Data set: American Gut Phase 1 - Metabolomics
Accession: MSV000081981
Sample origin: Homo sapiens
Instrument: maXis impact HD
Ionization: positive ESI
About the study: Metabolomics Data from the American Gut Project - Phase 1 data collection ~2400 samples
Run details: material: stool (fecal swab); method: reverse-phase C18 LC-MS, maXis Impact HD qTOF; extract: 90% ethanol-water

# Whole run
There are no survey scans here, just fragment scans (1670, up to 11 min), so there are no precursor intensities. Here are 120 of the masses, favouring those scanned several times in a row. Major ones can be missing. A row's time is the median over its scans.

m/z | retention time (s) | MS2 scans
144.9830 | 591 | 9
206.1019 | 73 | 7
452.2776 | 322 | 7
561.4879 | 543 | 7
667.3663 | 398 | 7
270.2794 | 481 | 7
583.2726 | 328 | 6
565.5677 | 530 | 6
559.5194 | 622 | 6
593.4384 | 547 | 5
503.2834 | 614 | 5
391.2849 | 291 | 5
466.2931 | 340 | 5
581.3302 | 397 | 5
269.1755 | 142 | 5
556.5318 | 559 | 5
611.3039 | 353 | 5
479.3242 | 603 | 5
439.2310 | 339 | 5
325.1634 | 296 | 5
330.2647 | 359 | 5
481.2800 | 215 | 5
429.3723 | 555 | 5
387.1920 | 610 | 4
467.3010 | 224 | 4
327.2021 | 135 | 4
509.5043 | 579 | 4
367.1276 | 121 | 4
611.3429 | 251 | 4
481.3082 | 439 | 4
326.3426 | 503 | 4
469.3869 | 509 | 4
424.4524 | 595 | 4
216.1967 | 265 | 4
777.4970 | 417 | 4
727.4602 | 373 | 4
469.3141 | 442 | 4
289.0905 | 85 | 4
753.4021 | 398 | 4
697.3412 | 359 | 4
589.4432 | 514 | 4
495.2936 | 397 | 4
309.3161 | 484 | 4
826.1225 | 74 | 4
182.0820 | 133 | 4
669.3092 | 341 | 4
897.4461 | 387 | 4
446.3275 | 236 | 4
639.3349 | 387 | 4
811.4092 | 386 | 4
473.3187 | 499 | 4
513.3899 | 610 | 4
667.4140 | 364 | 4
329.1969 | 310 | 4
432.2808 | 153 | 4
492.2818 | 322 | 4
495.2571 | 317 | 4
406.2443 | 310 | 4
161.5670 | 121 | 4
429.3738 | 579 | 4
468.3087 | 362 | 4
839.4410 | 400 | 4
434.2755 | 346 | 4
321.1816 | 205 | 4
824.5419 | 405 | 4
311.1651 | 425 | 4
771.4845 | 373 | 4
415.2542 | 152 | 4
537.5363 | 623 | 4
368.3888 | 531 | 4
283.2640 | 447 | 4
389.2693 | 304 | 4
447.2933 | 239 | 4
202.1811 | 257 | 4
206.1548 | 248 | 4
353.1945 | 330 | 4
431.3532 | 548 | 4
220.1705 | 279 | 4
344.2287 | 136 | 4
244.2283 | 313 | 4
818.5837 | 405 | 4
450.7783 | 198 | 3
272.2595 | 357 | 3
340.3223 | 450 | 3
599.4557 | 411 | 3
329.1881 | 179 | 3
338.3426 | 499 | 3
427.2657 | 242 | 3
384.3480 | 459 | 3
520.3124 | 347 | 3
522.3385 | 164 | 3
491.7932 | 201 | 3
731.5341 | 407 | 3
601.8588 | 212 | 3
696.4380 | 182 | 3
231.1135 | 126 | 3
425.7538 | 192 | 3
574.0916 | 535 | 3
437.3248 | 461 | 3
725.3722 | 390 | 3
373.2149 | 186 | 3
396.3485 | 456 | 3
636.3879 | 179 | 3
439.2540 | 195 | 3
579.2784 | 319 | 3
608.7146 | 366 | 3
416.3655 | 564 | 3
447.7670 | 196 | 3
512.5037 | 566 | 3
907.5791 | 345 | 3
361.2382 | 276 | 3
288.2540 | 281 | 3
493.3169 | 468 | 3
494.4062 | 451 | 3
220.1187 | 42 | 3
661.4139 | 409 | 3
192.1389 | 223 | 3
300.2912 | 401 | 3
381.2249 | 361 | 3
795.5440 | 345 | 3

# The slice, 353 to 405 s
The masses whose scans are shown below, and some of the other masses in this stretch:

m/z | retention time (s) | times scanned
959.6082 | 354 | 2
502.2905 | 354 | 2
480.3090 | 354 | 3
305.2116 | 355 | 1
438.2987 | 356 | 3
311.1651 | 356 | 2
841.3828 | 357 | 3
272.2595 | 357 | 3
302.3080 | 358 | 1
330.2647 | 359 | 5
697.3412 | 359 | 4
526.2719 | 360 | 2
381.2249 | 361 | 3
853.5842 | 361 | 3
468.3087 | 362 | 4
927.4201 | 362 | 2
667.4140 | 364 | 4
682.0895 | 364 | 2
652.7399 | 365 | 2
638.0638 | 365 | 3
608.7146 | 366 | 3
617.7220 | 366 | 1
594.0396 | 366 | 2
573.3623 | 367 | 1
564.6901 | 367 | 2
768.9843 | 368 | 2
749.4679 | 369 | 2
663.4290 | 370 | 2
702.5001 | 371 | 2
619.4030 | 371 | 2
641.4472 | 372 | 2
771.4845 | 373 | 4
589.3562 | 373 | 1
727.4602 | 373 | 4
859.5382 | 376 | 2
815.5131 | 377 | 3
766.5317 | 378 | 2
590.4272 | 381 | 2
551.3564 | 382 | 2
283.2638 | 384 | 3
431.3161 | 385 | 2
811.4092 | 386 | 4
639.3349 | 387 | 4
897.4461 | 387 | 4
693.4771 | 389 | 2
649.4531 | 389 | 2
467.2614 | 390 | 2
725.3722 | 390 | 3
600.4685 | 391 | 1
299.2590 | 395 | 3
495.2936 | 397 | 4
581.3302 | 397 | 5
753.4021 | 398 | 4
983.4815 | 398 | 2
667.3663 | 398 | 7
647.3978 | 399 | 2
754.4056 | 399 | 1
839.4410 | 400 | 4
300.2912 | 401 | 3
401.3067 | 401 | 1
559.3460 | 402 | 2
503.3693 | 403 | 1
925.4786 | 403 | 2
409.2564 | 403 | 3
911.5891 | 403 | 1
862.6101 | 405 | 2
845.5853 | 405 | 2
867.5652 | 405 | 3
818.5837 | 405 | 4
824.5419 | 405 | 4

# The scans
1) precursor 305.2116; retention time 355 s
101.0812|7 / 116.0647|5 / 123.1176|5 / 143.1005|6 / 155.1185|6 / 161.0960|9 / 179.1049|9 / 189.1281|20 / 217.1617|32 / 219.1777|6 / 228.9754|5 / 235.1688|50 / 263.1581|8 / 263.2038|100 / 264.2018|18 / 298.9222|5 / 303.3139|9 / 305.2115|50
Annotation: The ion is C19H29O3+. This scan alone may not settle the call. Some main peaks are unassigned, so the spectrum may be mixed.

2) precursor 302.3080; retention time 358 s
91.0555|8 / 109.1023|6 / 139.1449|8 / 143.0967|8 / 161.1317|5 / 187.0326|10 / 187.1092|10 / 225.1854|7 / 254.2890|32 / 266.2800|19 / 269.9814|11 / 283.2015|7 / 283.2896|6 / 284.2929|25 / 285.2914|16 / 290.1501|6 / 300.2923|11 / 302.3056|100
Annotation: By mass alone: 91.0555 C7H7+. Commonly read as 91.0555 (benzyl or tropylium), though other structures fit. No formula scored well. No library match.

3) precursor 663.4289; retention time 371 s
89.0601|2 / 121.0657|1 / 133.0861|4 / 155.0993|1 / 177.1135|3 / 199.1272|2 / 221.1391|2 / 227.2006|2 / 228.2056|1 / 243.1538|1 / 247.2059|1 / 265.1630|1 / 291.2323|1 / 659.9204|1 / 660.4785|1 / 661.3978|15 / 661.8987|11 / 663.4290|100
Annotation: Ion formula probably C32H64NaO12+.

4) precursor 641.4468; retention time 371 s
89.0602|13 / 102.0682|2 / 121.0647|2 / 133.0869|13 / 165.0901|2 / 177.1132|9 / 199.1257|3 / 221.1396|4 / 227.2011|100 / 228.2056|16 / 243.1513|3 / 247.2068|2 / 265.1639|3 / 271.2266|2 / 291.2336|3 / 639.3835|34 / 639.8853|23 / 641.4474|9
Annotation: [M+H]+ of C32H64O12; probably CCCCCCCCCCCC(=O)OCCOCCOCCOCCOCCOCCOCCOCCOCCOCCO or a near isomer. Class: Fatty Acyls.
Peaks: m/z 89.0602 C4H9O2+; m/z 133.0869 C6H13O3+; m/z 177.1132 C8H17O4+; m/z 227.2011 C14H27O2+; m/z 641.4474 C32H65O12+ precursor

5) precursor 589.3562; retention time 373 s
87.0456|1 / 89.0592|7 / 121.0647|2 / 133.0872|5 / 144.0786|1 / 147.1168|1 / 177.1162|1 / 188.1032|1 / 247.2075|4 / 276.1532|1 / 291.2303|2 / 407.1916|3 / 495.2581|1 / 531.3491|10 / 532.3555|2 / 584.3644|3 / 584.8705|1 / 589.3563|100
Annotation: [M+Na]+ of C28H54O11; a weak lead is CCCCCCCCCCCC(=O)OCCOCCOCCOCCOCCOCCOCCOCC(=O)O or something close to it. This ion alone may not settle the call.
Peaks: m/z 89.0592 C4H9O2+; m/z 121.0647 C8H9O+; m/z 133.0872 C6H13O3+; m/z 147.1168 C11H15+; m/z 247.2075 C17H27O+; m/z 276.1532 C20H20O+•; m/z 291.2303 C17H32NaO2+; m/z 531.3491 C26H52NaO9+ (C2H2O2 lost); m/z 589.3563 C28H54NaO11+ precursor

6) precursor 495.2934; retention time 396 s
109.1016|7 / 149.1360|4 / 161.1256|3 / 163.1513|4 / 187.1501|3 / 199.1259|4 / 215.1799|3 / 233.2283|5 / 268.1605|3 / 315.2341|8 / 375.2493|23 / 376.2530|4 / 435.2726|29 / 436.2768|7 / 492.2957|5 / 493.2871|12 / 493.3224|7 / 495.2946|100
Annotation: Ion formula probably C25H44NaO8+. This scan alone may not settle the call.
Peaks: m/z 109.1016 C8H13+; m/z 215.1799 C16H23+; m/z 233.2283 C17H29+; m/z 375.2493 C21H36NaO4+ (C4H8O4 lost); m/z 435.2726 C23H40NaO6+ (C2H4O2 lost); m/z 495.2946 C25H44NaO8+ precursor

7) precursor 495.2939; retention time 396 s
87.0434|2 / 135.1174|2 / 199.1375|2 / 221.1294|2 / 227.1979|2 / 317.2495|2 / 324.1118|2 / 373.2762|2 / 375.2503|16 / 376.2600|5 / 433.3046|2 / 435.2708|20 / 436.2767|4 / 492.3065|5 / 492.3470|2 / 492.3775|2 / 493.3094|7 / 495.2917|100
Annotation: The ion is C25H44NaO8+. This scan alone may not settle the call.
Peaks: m/z 87.0434 C4H7O2+; m/z 135.1174 C10H15+; m/z 317.2495 C21H33O2+; m/z 373.2762 C24H37O3+; m/z 375.2503 C21H36NaO4+ (C4H8O4 lost); m/z 435.2708 C23H40NaO6+ (C2H4O2 lost); m/z 495.2917 C25H44NaO8+ precursor

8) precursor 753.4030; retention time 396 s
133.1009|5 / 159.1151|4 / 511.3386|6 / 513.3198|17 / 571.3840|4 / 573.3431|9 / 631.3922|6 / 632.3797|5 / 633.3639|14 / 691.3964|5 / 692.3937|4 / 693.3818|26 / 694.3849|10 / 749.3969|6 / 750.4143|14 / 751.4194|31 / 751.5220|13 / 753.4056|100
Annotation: Mass differences fit C2H4O2 to 693.3818, C6H12O6 to 573.3431. By mass alone: 133.1009 C10H13+. No formula scored well. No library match.

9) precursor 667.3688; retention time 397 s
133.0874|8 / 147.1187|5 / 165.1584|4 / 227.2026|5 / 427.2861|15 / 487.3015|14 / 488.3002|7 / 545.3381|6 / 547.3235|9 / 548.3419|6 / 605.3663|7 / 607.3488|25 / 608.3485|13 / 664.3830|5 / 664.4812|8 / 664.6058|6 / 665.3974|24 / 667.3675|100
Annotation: Mass differences fit C2H4O2 to 607.3488. No formula scored well. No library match.

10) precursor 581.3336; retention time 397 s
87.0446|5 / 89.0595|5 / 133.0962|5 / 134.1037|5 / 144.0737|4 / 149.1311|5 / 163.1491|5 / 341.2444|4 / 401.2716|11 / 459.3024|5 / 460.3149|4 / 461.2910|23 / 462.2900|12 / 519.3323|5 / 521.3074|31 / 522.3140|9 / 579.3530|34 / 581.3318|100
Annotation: Ion formula probably C31H49O10+. This scan alone may not settle the call.

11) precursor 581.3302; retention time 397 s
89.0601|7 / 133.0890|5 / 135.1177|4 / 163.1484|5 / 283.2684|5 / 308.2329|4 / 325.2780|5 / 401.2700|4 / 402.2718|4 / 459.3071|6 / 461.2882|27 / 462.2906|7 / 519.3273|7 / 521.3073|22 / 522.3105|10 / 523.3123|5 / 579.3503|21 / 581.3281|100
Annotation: Mass differences fit C6H12O6 to 401.2700. By mass alone: 163.1484 C12H19+, 135.1177 C10H15+, 89.0601 C4H9O2+. Commonly read as 89.0601 (polyethylene glycol unit), though other structures fit. No formula scored well. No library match.

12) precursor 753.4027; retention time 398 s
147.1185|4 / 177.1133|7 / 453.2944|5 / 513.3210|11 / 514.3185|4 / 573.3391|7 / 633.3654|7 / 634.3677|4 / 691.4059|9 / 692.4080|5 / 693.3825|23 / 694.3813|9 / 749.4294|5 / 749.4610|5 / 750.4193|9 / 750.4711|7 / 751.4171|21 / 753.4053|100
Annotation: Mass differences fit C2H4O2 to 693.3825, C6H12O6 to 573.3391. No formula scored well. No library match.

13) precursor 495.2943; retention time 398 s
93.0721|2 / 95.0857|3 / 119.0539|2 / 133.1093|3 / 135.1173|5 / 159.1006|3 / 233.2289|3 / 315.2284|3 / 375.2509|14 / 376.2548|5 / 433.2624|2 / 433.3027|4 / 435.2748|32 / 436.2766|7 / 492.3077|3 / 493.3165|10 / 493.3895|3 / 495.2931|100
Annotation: Ion formula probably C26H40N4NaO4+.
Peaks: m/z 95.0857 C7H11+; m/z 133.1093 C4H13N4O+; m/z 135.1173 C10H15+; m/z 435.2748 C24H36N4NaO2+ (C2H4O2 lost); m/z 495.2931 C26H40N4NaO4+ precursor

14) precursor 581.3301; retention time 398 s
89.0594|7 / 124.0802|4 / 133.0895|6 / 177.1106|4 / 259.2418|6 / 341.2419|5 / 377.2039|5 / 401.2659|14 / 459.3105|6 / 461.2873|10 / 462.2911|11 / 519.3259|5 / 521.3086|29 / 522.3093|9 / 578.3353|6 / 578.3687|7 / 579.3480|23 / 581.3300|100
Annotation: Ion formula probably C31H49O10+. This scan alone may not settle the call.

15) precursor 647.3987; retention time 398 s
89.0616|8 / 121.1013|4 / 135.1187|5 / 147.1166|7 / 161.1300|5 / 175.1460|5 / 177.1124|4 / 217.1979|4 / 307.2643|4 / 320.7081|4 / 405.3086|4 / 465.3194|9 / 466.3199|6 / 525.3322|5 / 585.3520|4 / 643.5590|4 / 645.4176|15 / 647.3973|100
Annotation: By mass alone: 147.1166 C11H15+, 121.1013 C9H13+. No formula scored well. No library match.

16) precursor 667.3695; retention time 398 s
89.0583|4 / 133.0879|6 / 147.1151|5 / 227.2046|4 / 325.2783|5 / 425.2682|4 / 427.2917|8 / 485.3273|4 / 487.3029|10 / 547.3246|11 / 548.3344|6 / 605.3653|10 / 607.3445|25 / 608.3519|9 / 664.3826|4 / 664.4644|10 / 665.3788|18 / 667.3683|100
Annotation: No formula scored well. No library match.

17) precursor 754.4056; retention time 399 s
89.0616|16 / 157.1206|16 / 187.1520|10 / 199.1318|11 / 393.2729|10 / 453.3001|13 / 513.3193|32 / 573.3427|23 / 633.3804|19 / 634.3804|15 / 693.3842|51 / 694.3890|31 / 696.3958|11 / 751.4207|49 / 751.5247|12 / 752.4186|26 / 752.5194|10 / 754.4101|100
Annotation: Mass differences fit C2H4O2 to 694.3890. No formula scored well. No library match.

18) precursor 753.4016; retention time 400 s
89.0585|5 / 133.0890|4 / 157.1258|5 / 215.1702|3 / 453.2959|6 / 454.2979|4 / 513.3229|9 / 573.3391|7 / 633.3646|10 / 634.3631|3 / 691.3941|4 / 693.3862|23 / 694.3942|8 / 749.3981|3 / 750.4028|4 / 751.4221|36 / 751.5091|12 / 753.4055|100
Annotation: Mass differences fit C6H12O6 to 573.3391. No formula scored well. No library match.

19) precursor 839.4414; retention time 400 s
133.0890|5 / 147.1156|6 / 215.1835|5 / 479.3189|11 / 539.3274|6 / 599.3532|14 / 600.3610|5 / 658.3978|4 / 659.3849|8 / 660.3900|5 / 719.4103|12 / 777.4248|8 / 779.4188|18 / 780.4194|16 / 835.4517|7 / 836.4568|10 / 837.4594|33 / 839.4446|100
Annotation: Ion formula probably C41H68NaO16+. This scan alone may not settle the call.

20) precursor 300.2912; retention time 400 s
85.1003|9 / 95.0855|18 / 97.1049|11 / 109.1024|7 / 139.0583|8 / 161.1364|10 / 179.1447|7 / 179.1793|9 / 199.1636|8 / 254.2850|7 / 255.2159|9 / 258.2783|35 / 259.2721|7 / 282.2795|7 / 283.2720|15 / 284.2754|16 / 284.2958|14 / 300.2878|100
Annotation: By mass alone: 95.0855 C7H11+. No formula scored well. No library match.

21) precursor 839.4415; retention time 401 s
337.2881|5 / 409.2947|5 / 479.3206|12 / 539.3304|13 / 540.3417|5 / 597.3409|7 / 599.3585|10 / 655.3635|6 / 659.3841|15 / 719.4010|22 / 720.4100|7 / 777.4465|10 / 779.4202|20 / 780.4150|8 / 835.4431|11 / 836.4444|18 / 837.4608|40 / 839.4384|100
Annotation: Ion formula probably C41H68NaO16+. This scan alone may not settle the call.
Peaks: m/z 479.3206 C24H47O9+; m/z 540.3417 C31H49NaO6+•; m/z 597.3409 C33H50NaO8+; m/z 599.3585 C33H52NaO8+; m/z 659.3841 C30H59O15+ (C11H9NaO lost); m/z 777.4465 C40H66NaO13+ (CH2O3 lost); m/z 779.4202 C39H64NaO14+ (C2H4O2 lost); m/z 839.4384 C41H68NaO16+ precursor

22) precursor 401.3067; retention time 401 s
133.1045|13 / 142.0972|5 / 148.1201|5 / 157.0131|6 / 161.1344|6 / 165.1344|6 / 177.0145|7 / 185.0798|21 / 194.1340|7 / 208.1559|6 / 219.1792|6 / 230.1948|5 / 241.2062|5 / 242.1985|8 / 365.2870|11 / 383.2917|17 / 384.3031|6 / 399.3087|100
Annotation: The ion is C26H41O3+. This scan alone may not settle the call. Some main peaks are unassigned, so the spectrum may be mixed.

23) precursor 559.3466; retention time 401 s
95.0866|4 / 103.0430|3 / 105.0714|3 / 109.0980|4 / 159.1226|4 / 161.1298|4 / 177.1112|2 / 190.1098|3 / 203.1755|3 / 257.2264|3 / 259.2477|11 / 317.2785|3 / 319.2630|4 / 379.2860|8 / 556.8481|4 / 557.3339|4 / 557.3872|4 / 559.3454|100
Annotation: Ion formula probably C27H52NaO10+. This ion alone may not settle the call.

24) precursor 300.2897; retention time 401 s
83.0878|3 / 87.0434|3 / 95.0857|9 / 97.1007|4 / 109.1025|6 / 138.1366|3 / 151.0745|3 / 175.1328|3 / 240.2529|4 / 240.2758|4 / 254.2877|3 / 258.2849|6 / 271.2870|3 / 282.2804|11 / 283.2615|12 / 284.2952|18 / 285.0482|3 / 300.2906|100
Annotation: The ion is C18H38NO2+.

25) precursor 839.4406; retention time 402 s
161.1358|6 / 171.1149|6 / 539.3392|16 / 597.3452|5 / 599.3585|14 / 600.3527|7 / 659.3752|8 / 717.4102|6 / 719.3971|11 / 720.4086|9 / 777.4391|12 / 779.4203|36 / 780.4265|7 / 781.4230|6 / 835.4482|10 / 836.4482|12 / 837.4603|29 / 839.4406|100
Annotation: Ion formula probably C41H68NaO16+. This scan alone may not settle the call.
Peaks: m/z 539.3392 C31H48NaO6+; m/z 599.3585 C33H52NaO8+; m/z 659.3752 C35H56NaO10+ (C6H12O6 lost); m/z 717.4102 C36H61O14+ (C5H7NaO2 lost); m/z 719.3971 C37H60NaO12+ (C4H8O4 lost); m/z 777.4391 C40H66NaO13+ (CH2O3 lost); m/z 779.4203 C39H64NaO14+ (C2H4O2 lost); m/z 839.4406 C41H68NaO16+ precursor

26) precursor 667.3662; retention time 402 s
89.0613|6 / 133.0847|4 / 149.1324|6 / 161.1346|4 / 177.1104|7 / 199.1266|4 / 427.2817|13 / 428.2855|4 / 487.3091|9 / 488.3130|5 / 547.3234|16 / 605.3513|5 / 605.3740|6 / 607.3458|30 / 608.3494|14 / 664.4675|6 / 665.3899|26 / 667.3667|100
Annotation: Mass differences fit C2H4O2 to 607.3458. By mass alone: 149.1324 C11H17+. No formula scored well. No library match.

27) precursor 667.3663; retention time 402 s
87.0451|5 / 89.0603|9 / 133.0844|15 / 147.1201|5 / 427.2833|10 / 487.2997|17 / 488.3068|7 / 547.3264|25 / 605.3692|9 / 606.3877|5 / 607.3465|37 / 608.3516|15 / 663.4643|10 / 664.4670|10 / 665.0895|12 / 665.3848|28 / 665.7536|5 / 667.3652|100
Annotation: Mass differences fit C2H4O2 to 607.3465. By mass alone: 89.0603 C4H9O2+, 87.0451 C4H7O2+. Commonly read as 89.0603 (polyethylene glycol unit), though other structures fit. No formula scored well. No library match.

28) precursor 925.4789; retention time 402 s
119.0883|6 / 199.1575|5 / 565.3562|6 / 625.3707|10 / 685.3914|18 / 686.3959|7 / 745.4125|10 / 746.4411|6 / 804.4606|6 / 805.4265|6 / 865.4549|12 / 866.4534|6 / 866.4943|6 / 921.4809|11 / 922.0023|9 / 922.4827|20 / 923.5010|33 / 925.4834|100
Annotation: Ion formula probably C45H74NaO18+. This scan alone may not settle the call.

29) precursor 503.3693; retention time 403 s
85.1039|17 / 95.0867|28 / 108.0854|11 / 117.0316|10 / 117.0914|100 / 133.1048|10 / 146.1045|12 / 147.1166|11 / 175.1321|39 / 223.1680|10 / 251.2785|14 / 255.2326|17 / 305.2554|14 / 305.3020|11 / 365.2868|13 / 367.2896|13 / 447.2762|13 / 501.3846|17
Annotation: Ion formula probably C31H51O5+. This scan alone may not settle the call.

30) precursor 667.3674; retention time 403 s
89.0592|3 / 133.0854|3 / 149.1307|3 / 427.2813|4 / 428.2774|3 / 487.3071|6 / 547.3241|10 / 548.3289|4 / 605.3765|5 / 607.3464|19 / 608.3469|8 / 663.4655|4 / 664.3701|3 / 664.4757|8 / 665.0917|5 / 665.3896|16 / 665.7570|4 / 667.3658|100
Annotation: Mass differences fit C2H4O2 to 607.3464, C6H12O6 to 487.3071. By mass alone: 89.0592 C4H9O2+. No formula scored well. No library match.

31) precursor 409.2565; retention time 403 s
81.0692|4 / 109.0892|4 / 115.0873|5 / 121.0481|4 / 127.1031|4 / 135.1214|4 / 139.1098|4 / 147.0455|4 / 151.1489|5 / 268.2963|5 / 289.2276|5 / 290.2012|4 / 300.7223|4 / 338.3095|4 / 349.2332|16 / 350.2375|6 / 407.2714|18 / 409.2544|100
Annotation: Ion formula probably C21H38NaO6+. This scan alone may not settle the call.

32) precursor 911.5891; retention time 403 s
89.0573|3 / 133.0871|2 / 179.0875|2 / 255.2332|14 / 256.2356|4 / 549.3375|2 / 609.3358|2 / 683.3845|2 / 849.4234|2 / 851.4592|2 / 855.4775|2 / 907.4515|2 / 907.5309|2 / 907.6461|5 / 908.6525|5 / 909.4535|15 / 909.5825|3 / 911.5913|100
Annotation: Ion formula probably C44H88NaO17+. This ion alone may not settle the call.

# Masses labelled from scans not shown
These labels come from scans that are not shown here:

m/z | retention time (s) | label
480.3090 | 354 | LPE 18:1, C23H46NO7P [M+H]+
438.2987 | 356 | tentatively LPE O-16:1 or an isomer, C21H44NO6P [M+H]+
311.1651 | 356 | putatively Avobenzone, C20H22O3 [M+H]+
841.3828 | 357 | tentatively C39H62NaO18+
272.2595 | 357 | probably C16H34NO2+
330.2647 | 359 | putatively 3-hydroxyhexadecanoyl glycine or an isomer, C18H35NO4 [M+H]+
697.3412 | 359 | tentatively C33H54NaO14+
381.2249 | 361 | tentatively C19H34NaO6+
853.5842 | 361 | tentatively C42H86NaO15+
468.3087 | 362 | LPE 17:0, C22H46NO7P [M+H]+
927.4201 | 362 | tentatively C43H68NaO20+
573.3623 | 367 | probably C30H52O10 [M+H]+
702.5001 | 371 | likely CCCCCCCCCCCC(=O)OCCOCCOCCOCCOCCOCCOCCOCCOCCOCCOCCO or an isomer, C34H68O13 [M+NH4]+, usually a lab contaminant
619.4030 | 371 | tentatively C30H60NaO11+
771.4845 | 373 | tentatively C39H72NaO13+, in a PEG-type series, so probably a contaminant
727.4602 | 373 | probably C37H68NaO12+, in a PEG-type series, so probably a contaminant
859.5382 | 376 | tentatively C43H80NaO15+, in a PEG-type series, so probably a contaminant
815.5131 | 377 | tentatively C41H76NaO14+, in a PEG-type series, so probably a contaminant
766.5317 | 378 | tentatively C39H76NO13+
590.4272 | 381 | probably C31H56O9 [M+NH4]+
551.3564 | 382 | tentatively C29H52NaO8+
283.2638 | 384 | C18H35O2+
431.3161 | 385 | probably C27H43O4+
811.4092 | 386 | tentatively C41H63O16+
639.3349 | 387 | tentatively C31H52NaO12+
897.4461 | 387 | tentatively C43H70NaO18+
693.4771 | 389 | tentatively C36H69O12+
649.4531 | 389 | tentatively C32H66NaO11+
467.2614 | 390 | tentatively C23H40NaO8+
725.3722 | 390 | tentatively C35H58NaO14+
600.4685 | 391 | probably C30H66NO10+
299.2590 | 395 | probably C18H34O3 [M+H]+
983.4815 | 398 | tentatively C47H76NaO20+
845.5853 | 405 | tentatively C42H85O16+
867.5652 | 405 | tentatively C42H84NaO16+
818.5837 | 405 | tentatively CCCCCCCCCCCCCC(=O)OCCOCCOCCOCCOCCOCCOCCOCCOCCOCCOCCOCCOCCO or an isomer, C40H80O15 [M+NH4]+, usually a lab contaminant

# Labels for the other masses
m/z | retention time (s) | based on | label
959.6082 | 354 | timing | probably [2M+H]+ of the molecule that gives 480.3090 (LPE 18:1)
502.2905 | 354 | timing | probably [M+Na]+ of the molecule that gives 480.3090 (LPE 18:1)
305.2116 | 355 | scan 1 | probably C19H29O3+ (the spectrum may be mixed)
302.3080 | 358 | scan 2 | unlabelled
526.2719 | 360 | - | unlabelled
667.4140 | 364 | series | probably a PEG-type polymer or detergent, one of a series 44.026 Da apart in neutral mass
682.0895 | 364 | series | probably a PEG-type polymer or detergent, one of a series 44.026 Da apart in neutral mass
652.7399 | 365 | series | probably a PEG-type polymer or detergent, one of a series 44.026 Da apart in neutral mass
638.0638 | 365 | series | probably a PEG-type polymer or detergent, one of a series 44.026 Da apart in neutral mass
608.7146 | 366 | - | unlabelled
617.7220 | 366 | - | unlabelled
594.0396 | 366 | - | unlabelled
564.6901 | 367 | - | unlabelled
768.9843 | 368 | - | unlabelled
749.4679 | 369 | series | probably a PEG-type polymer or detergent, one of a series 44.026 Da apart in neutral mass
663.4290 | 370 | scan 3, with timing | probably [M+Na]+ of the molecule that gives 641.4472 (C32H64O12), usually a lab contaminant
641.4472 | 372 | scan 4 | likely CCCCCCCCCCCC(=O)OCCOCCOCCOCCOCCOCCOCCOCCOCCOCCO or an isomer, C32H64O12 [M+H]+, usually a lab contaminant
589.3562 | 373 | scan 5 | tentatively CCCCCCCCCCCC(=O)OCCOCCOCCOCCOCCOCCOCCOCC(=O)O or an isomer, C28H54O11 [M+Na]+, usually a lab contaminant
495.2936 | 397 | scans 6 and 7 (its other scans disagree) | tentatively C25H44NaO8+
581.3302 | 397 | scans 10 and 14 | tentatively C31H49O10+
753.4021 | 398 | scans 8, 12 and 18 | unlabelled
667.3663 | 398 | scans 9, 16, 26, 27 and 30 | unlabelled
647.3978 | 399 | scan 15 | unlabelled
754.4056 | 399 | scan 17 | unlabelled
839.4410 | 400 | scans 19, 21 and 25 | tentatively C41H68NaO16+
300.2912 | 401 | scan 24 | probably C18H38NO2+
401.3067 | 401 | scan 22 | probably C26H41O3+ (the spectrum may be mixed)
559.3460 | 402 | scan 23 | tentatively C27H52NaO10+
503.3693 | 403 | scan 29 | tentatively C31H51O5+
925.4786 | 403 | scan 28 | tentatively C45H74NaO18+
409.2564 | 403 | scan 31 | tentatively C21H38NaO6+
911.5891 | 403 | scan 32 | tentatively C44H88NaO17+
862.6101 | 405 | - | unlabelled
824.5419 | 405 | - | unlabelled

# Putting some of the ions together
- At 354 s, 3 masses probably come from one molecule, LPE 18:1 (C23H46NO7P): 480.3090 [M+H]+, 502.2905 [M+Na]+ and 959.6082 [2M+H]+.
- At 372 s, 2 masses probably come from one molecule, likely CCCCCCCCCCCC(=O)OCCOCCOCCOCCOCCOCCOCCOCCOCCOCCO or an isomer (C32H64O12), usually a lab contaminant: 641.4472 [M+H]+ and 663.4290 [M+Na]+.